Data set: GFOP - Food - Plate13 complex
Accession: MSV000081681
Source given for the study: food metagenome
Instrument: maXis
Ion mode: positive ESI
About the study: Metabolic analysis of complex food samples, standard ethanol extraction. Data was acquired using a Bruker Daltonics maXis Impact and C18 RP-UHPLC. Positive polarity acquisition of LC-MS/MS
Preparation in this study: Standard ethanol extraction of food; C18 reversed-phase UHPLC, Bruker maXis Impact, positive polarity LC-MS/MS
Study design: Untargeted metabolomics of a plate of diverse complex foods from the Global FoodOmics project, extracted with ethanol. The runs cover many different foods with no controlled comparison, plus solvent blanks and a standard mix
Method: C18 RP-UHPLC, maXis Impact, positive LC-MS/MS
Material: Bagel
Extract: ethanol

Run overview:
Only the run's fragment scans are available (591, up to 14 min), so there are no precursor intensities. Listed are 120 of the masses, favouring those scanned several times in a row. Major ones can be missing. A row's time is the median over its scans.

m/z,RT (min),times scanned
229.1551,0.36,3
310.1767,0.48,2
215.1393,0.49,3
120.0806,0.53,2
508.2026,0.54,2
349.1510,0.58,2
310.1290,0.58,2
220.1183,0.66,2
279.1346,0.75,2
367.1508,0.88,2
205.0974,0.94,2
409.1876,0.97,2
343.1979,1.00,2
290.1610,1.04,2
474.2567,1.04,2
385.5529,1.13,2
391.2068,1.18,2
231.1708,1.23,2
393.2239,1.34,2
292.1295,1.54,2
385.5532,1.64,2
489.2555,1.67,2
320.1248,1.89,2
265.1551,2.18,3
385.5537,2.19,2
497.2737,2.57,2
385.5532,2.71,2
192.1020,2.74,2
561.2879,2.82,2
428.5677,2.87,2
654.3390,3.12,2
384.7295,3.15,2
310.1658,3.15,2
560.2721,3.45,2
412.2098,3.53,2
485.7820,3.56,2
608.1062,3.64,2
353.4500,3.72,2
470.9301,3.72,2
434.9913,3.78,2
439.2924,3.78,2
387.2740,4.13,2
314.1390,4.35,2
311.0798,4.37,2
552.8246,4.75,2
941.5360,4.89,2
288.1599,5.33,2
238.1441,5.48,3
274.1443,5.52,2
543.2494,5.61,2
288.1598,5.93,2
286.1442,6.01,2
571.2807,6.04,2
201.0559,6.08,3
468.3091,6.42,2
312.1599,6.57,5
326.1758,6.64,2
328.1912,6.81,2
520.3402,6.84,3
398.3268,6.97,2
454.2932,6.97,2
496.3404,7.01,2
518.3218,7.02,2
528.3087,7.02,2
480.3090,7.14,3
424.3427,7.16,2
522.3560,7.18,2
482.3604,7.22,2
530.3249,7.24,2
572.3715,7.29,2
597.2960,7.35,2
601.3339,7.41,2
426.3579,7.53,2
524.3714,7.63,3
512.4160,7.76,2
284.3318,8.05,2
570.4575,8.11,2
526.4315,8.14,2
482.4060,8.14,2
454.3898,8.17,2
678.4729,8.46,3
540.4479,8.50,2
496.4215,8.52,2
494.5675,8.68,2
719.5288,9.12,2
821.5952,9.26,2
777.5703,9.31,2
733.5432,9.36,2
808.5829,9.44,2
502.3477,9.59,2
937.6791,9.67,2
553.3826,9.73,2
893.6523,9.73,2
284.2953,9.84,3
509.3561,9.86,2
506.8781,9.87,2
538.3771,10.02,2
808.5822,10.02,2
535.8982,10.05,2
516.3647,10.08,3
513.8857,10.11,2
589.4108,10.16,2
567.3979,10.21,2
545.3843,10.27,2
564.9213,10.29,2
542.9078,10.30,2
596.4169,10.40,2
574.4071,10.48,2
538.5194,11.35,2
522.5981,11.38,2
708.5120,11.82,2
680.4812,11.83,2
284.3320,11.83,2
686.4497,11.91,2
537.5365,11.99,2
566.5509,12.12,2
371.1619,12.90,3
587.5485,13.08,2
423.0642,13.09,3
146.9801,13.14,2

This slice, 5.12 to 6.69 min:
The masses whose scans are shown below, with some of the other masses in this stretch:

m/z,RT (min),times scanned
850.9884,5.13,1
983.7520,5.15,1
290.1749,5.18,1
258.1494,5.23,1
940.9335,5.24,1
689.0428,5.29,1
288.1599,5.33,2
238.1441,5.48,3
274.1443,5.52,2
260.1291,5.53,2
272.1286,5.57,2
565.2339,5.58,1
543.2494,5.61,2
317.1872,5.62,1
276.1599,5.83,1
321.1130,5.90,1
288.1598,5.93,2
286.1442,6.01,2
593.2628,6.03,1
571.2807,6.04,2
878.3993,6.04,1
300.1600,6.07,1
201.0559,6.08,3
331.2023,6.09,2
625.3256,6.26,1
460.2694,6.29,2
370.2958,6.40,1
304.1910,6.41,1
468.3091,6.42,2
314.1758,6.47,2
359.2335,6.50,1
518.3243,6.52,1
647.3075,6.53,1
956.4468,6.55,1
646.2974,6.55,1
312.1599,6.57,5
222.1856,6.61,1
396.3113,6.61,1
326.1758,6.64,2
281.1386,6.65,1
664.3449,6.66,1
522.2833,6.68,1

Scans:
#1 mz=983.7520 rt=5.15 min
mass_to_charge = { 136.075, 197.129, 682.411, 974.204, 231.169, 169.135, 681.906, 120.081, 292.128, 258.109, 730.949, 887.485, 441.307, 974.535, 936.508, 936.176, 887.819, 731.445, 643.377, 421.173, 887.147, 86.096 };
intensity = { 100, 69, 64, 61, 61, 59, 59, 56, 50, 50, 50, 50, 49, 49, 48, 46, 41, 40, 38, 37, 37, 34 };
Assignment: Low-mass fragments fit 120.081 C8H10N+, 86.096 C5H12N+. Possible markers: 120.081 (phenylalanine immonium), 86.096 (leucine or isoleucine immonium).

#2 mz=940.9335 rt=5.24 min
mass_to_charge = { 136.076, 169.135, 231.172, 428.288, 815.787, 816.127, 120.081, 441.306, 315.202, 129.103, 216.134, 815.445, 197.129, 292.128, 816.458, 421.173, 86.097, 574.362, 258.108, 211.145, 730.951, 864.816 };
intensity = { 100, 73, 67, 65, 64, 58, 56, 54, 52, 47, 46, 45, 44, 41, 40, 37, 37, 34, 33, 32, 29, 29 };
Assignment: Low-mass fragments fit 136.076 C8H10NO+, 129.103 C6H13N2O+, 86.097 C5H12N+. Possible markers: 136.076 (tyrosine immonium), 86.097 (leucine or isoleucine immonium).

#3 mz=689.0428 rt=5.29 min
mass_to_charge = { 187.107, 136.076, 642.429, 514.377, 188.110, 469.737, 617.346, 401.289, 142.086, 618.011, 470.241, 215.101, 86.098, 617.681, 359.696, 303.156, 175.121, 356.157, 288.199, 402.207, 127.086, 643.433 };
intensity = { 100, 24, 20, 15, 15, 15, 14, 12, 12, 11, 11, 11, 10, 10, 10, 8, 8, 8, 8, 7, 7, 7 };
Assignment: Low-mass fragments fit 142.086 C7H12NO2+, 127.086 C6H11N2O+.

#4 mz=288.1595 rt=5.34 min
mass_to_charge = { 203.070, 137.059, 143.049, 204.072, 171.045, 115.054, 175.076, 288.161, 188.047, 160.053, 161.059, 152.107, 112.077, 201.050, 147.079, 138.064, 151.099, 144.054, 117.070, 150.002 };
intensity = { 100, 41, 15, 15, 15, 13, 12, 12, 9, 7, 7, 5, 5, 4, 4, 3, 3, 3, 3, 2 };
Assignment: Composition C17H22NO3+; not identified further. Class: Phenols.
Fragment ions:
  115.054 = C9H7+
  137.059 = C8H9O2+
  143.049 = C10H7O+
  152.107 = C9H14NO+
  161.059 = C10H9O2+
  175.076 = C11H11O2+
  203.070 = C12H11O3+
  288.161 = C17H22NO3+ (precursor)

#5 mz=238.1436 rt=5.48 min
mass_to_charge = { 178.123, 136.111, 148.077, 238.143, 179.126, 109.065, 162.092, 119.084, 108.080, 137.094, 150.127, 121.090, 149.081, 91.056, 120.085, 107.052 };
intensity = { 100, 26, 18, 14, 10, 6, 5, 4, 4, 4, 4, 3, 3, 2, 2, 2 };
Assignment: C13H20NO3+; most likely C13H19NO3 as [M+H]+. No structure assigned. This scan alone may not settle the call.
Fragment ions:
  109.065 = C7H9O+
  136.111 = C9H14N+
  162.092 = C10H12NO+
  178.123 = C11H16NO+
  238.143 = C13H20NO3+ (precursor)

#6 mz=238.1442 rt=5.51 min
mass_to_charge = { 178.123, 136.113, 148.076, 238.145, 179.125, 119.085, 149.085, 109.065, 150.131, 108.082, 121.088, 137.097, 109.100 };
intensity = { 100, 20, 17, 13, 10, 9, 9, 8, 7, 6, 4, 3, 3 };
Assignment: C13H20NO3+; most likely C13H19NO3 as [M+H]+. No structure assigned.
Fragment ions:
  109.065 = C7H9O+
  119.085 = C9H11+
  136.113 = C9H14N+
  148.076 = C9H10NO+
  178.123 = C11H16NO+
  238.145 = C13H20NO3+ (precursor)

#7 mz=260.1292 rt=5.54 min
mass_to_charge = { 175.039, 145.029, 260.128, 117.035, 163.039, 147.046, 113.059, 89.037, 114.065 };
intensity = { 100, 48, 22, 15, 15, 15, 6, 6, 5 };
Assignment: Neutral formula C15H17NO3 ([M+H]+); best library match Ilepcimide, SMILES O=C(C=Cc1ccc2c(c1)OCO2)N1CCCCC1. A positional isomer or stereoisomer could give the same spectrum.
Fragment ions:
  145.029 = C9H5O2+
  163.039 = C9H7O3+ caffeoyl acylium
  175.039 = C10H7O3+ from *C(=O)C=Cc1ccc2c(c1)OCO2
  260.128 = C15H18NO3+ (precursor)

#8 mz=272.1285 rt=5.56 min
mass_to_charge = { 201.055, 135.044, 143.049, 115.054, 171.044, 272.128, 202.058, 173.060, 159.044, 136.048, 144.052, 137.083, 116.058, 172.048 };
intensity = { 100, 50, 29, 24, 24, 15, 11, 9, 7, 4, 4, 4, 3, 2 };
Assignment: Piperyline, C16H17NO3, [M+H]+, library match (level 2). SMILES O=C(C=CC=Cc1ccc2c(c1)OCO2)N1CCCC1 Regioisomers cannot be ruled out by MS2. Compound class: Benzodioxoles.
Fragment ions:
  115.054 = C9H7+
  135.044 = C8H7O2+
  143.049 = C10H7O+
  159.044 = C10H7O2+
  171.044 = C11H7O2+
  173.060 = C11H9O2+ from *C=CC=Cc1ccc2c(c1)OCO2
  201.055 = C12H9O3+ from *C(=O)C=CC=Cc1ccc2c(c1)OCO2
  272.128 = C16H18NO3+ (precursor)

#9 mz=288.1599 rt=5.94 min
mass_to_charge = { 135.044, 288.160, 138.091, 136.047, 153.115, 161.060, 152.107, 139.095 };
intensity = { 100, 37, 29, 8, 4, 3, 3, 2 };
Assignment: Neutral formula C17H21NO3 ([M+H]+); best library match Piperanine, SMILES O=C(C=CCCc1ccc2c(c1)OCO2)N1CCCCC1.
Fragment ions:
  135.044 = C8H7O2+ methylenedioxybenzyl or methoxybenzoyl
  138.091 = C8H12NO+ from *C=CC(=O)N1CCCCC1
  152.107 = C9H14NO+ from *CC=CC(=O)N1CCCCC1
  161.060 = C10H9O2+
  288.160 = C17H22NO3+ (precursor)

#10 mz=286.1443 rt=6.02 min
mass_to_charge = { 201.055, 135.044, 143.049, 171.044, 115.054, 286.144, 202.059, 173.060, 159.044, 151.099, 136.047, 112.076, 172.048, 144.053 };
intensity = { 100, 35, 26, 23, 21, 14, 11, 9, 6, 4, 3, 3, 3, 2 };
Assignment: [M+H]+, C17H19NO3, c1c(C=CC=CC(=O)N2CCCCC2)ccc2c1OCO2, Piperine [level 2] Regioisomers cannot be ruled out by MS2. Compound class: Alkaloids and derivatives.
Fragment ions:
  112.076 = C6H10NO+ from *C(=O)N1CCCCC1
  115.054 = C9H7+
  135.044 = C8H7O2+
  143.049 = C10H7O+
  159.044 = C10H7O2+
  171.044 = C11H7O2+
  173.060 = C11H9O2+ from *C=CC=Cc1ccc2c(c1)OCO2
  201.055 = C12H9O3+ from *C(=O)C=CC=Cc1ccc2c(c1)OCO2
  286.144 = C17H20NO3+ (precursor)

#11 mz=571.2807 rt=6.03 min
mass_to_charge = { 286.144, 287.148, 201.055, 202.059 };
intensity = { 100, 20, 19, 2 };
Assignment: Comes out with scan 10, and the two masses fit one molecule, C17H19NO3, as [M+H]+ there and [2M+H]+ here. So this ion is probably C34H39N2O6+.
Fragment ions:
  201.055 = C12H9O3+
  286.144 = C17H20NO3+

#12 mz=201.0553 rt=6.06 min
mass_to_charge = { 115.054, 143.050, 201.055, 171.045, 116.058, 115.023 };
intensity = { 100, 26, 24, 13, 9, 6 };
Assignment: Composition C12H9O3+; not identified further.
Fragment ions:
  115.054 = C9H7+
  143.050 = C10H7O+
  201.055 = C12H9O3+ (precursor)

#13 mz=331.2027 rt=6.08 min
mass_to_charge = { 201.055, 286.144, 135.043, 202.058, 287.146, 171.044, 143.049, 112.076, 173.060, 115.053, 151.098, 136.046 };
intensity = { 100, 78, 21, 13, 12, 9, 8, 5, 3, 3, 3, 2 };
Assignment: C19H27N2O3+; most likely C19H26N2O3 as [M+H]+. No structure assigned. Class: Benzodioxoles.
Fragment ions:
  112.076 = C6H10NO+
  135.043 = C8H7O2+
  143.049 = C10H7O+
  171.044 = C11H7O2+
  201.055 = C12H9O3+
  286.144 = C17H20NO3+

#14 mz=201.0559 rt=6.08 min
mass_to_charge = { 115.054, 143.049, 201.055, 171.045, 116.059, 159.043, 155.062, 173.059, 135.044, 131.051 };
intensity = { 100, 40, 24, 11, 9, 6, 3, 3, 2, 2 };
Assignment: Composition C12H9O3+; not identified further. Class: Benzodioxoles.
Fragment ions:
  115.054 = C9H7+
  143.049 = C10H7O+
  201.055 = C12H9O3+ (precursor)

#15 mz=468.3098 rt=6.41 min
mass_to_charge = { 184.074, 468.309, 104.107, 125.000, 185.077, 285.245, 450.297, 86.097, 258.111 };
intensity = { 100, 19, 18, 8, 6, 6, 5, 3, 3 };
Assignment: lysophosphatidylcholine; LPC 14:0; C22H46NO7P; [M+H]+.
Fragment ions:
  104.107 = C5H14NO+
  125.000 = C2H6O4P+
  184.074 = C5H15NO4P+
  450.297 = C22H45NO6P+
  468.309 = C22H47NO7P+ (precursor)

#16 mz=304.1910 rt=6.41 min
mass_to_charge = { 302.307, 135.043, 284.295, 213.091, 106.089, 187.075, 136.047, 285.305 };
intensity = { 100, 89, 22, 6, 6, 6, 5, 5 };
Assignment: Tentative composition C18H26NO3+. Much of the strong signal is not assigned to this ion.

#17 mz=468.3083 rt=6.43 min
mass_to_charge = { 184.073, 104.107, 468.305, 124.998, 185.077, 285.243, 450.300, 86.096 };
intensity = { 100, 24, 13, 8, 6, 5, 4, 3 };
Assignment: Lipid: LPC 14:0 (C22H46NO7P, [M+H]+). Branching and the place of the chain on the backbone are not determined.
Fragment ions:
  104.107 = C5H14NO+
  184.073 = C5H15NO4P+
  285.243 = C17H33O3+
  468.305 = C22H47NO7P+ (precursor)

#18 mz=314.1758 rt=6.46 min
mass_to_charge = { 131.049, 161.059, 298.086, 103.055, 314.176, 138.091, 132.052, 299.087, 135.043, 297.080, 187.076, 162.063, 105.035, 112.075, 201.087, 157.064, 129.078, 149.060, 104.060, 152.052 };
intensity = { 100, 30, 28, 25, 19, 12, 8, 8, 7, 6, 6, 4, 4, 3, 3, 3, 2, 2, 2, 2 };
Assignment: Composition C19H24NO3+; not identified further. Class: Benzodioxoles.
Fragment ions:
  103.055 = C8H7+
  131.049 = C9H7O+
  138.091 = C8H12NO+
  161.059 = C10H9O2+
  187.076 = C12H11O2+
  314.176 = C19H24NO3+ (precursor)

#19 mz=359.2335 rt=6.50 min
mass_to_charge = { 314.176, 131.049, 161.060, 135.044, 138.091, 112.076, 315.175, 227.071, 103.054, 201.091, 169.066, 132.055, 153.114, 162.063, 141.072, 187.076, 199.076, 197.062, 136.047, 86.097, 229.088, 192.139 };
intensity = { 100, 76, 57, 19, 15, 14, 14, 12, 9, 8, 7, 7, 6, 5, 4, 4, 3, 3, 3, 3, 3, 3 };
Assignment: Mass differences fit C2H7N to 314.176. Tentative formulas, best first: C21H31N2O3+ 0.69. The first would be C21H30N2O3 as [M+H]+. Under C21H31N2O3+: fragments: 314.176 C19H24NO3+, 201.091 C13H13O2+, 161.060 C10H9O2+, 138.091 C8H12NO+, 135.044 C8H7O2+, 131.049 C9H7O+, 112.076 C6H10NO+, 103.054 C8H7+.

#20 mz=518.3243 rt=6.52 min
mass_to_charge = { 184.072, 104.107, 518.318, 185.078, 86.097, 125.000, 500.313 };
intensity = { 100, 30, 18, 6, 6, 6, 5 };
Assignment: Level 3: LPC 18:3 | C26H48NO7P | [M+H]+. Double-bond position and branching are not determined.
Fragment ions:
  104.107 = C5H14NO+
  125.000 = C2H6O4P+
  500.313 = C26H47NO6P+
  518.318 = C26H49NO7P+ (precursor)

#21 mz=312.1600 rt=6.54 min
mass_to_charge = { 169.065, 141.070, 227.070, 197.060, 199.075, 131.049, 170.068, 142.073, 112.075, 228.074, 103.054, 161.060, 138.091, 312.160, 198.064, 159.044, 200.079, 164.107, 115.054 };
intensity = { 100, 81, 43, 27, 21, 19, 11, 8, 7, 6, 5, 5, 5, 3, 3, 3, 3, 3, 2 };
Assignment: Composition C19H22NO3+; not identified further. Class: Benzodioxoles.
Fragment ions:
  103.054 = C8H7+
  112.075 = C6H10NO+
  131.049 = C9H7O+
  138.091 = C8H12NO+
  141.070 = C11H9+
  161.060 = C10H9O2+
  169.065 = C12H9O+
  197.060 = C13H9O2+
  199.075 = C13H11O2+
  227.070 = C14H11O3+
  312.160 = C19H22NO3+ (precursor)

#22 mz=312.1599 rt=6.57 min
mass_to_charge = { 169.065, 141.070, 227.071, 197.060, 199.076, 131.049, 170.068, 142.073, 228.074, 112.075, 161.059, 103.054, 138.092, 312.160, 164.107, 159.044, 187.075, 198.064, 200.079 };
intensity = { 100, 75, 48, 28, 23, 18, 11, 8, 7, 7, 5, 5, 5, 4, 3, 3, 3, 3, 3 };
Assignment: Composition C19H22NO3+; not identified further. Class: Benzodioxoles.
Fragment ions:
  103.054 = C8H7+
  112.075 = C6H10NO+
  131.049 = C9H7O+
  138.092 = C8H12NO+
  141.070 = C11H9+
  161.059 = C10H9O2+
  169.065 = C12H9O+
  197.060 = C13H9O2+
  199.076 = C13H11O2+
  227.071 = C14H11O3+
  312.160 = C19H22NO3+ (precursor)

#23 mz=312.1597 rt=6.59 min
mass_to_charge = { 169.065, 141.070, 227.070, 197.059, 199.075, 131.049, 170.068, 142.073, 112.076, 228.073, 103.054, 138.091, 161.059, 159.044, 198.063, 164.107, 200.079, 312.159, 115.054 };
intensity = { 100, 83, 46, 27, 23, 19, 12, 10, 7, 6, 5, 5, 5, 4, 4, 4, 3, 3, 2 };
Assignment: Composition C19H22NO3+; not identified further.
Fragment ions:
  103.054 = C8H7+
  112.076 = C6H10NO+
  131.049 = C9H7O+
  138.091 = C8H12NO+
  141.070 = C11H9+
  161.059 = C10H9O2+
  169.065 = C12H9O+
  197.059 = C13H9O2+
  199.075 = C13H11O2+
  227.070 = C14H11O3+
  312.159 = C19H22NO3+ (precursor)

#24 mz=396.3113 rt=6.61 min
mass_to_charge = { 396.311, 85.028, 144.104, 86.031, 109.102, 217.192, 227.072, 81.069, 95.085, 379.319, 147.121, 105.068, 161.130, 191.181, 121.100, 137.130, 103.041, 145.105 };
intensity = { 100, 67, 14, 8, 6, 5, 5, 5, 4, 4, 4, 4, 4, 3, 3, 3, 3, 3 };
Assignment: A weak lead: CAR 16:2, C23H42NO4, [M]+. The call may need more than this one scan.
Fragment ions:
  81.069 = C6H9+
  85.028 = C4H5O2+
  95.085 = C7H11+
  109.102 = C8H13+
  121.100 = C9H13+
  396.311 = C23H42NO4+ (precursor)

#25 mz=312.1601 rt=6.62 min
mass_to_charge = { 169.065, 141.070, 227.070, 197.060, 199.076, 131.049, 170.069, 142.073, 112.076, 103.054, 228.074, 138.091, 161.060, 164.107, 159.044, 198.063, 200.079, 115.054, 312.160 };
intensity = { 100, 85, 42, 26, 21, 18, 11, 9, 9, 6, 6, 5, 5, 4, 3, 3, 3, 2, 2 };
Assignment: Composition C19H22NO3+; not identified further. Class: Benzodioxoles.
Fragment ions:
  103.054 = C8H7+
  112.076 = C6H10NO+
  131.049 = C9H7O+
  138.091 = C8H12NO+
  141.070 = C11H9+
  161.060 = C10H9O2+
  169.065 = C12H9O+
  197.060 = C13H9O2+
  199.076 = C13H11O2+
  227.070 = C14H11O3+
  312.160 = C19H22NO3+ (precursor)

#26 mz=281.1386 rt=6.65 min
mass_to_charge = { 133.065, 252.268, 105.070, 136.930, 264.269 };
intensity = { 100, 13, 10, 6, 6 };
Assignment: C15H21O5+; most likely C15H20O5 as [M+H]+. No structure assigned.
Fragment ions:
  105.070 = C8H9+
  133.065 = C9H9O+

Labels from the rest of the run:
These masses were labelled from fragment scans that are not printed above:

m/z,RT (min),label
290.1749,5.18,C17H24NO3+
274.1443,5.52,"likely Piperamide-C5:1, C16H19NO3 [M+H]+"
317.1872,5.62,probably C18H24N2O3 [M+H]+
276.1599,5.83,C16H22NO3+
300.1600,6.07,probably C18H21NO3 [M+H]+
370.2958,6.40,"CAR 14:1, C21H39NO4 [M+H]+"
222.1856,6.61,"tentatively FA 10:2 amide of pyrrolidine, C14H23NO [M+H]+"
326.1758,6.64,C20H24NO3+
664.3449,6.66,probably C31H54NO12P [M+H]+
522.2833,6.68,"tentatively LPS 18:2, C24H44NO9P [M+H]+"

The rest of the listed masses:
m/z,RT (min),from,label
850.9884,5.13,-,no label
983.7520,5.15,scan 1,no label
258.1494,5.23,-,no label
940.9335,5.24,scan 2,no label
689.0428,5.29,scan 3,no label
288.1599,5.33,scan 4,C17H22NO3+
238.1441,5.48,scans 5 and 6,probably C13H19NO3 [M+H]+
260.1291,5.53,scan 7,"putatively Ilepcimide, C15H17NO3 [M+H]+"
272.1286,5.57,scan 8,"putatively Piperyline, C16H17NO3 [M+H]+"
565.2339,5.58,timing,probably [2M+Na]+ of the molecule that gives 272.1286 (putatively Piperyline)
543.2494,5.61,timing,probably [2M+H]+ of the molecule that gives 272.1286 (putatively Piperyline)
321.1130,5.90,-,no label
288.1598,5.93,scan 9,"putatively Piperanine, C17H21NO3 [M+H]+"
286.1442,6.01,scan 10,"putatively Piperine, C17H19NO3 [M+H]+"
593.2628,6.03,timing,probably [2M+Na]+ of the molecule that gives 286.1442 (putatively Piperine)
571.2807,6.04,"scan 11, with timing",probably [2M+H]+ of the molecule that gives 286.1442 (putatively Piperine)
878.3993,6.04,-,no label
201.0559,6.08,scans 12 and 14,C12H9O3+
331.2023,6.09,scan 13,probably C19H26N2O3 [M+H]+
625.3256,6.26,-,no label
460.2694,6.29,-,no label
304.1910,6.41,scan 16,tentatively C18H26NO3+ (the spectrum may be mixed)
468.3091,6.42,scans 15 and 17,"LPC 14:0, C22H46NO7P [M+H]+"
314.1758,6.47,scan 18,C19H24NO3+
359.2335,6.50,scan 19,no label
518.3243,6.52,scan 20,"LPC 18:3, C26H48NO7P [M+H]+"
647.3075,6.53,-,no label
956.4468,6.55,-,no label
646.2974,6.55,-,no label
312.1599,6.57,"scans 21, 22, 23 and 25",C19H22NO3+
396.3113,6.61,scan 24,"tentatively CAR 16:2, C23H42NO4 [M]+"
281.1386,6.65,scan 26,probably C15H20O5 [M+H]+

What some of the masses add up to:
- At 5.57 min, 3 masses probably come from one molecule, putatively Piperyline (C16H17NO3): 272.1286 [M+H]+, 543.2494 [2M+H]+ and 565.2339 [2M+Na]+.
- At 6.01 min, 3 masses probably come from one molecule, putatively Piperine (C17H19NO3): 286.1442 [M+H]+, 571.2807 [2M+H]+ and 593.2628 [2M+Na]+.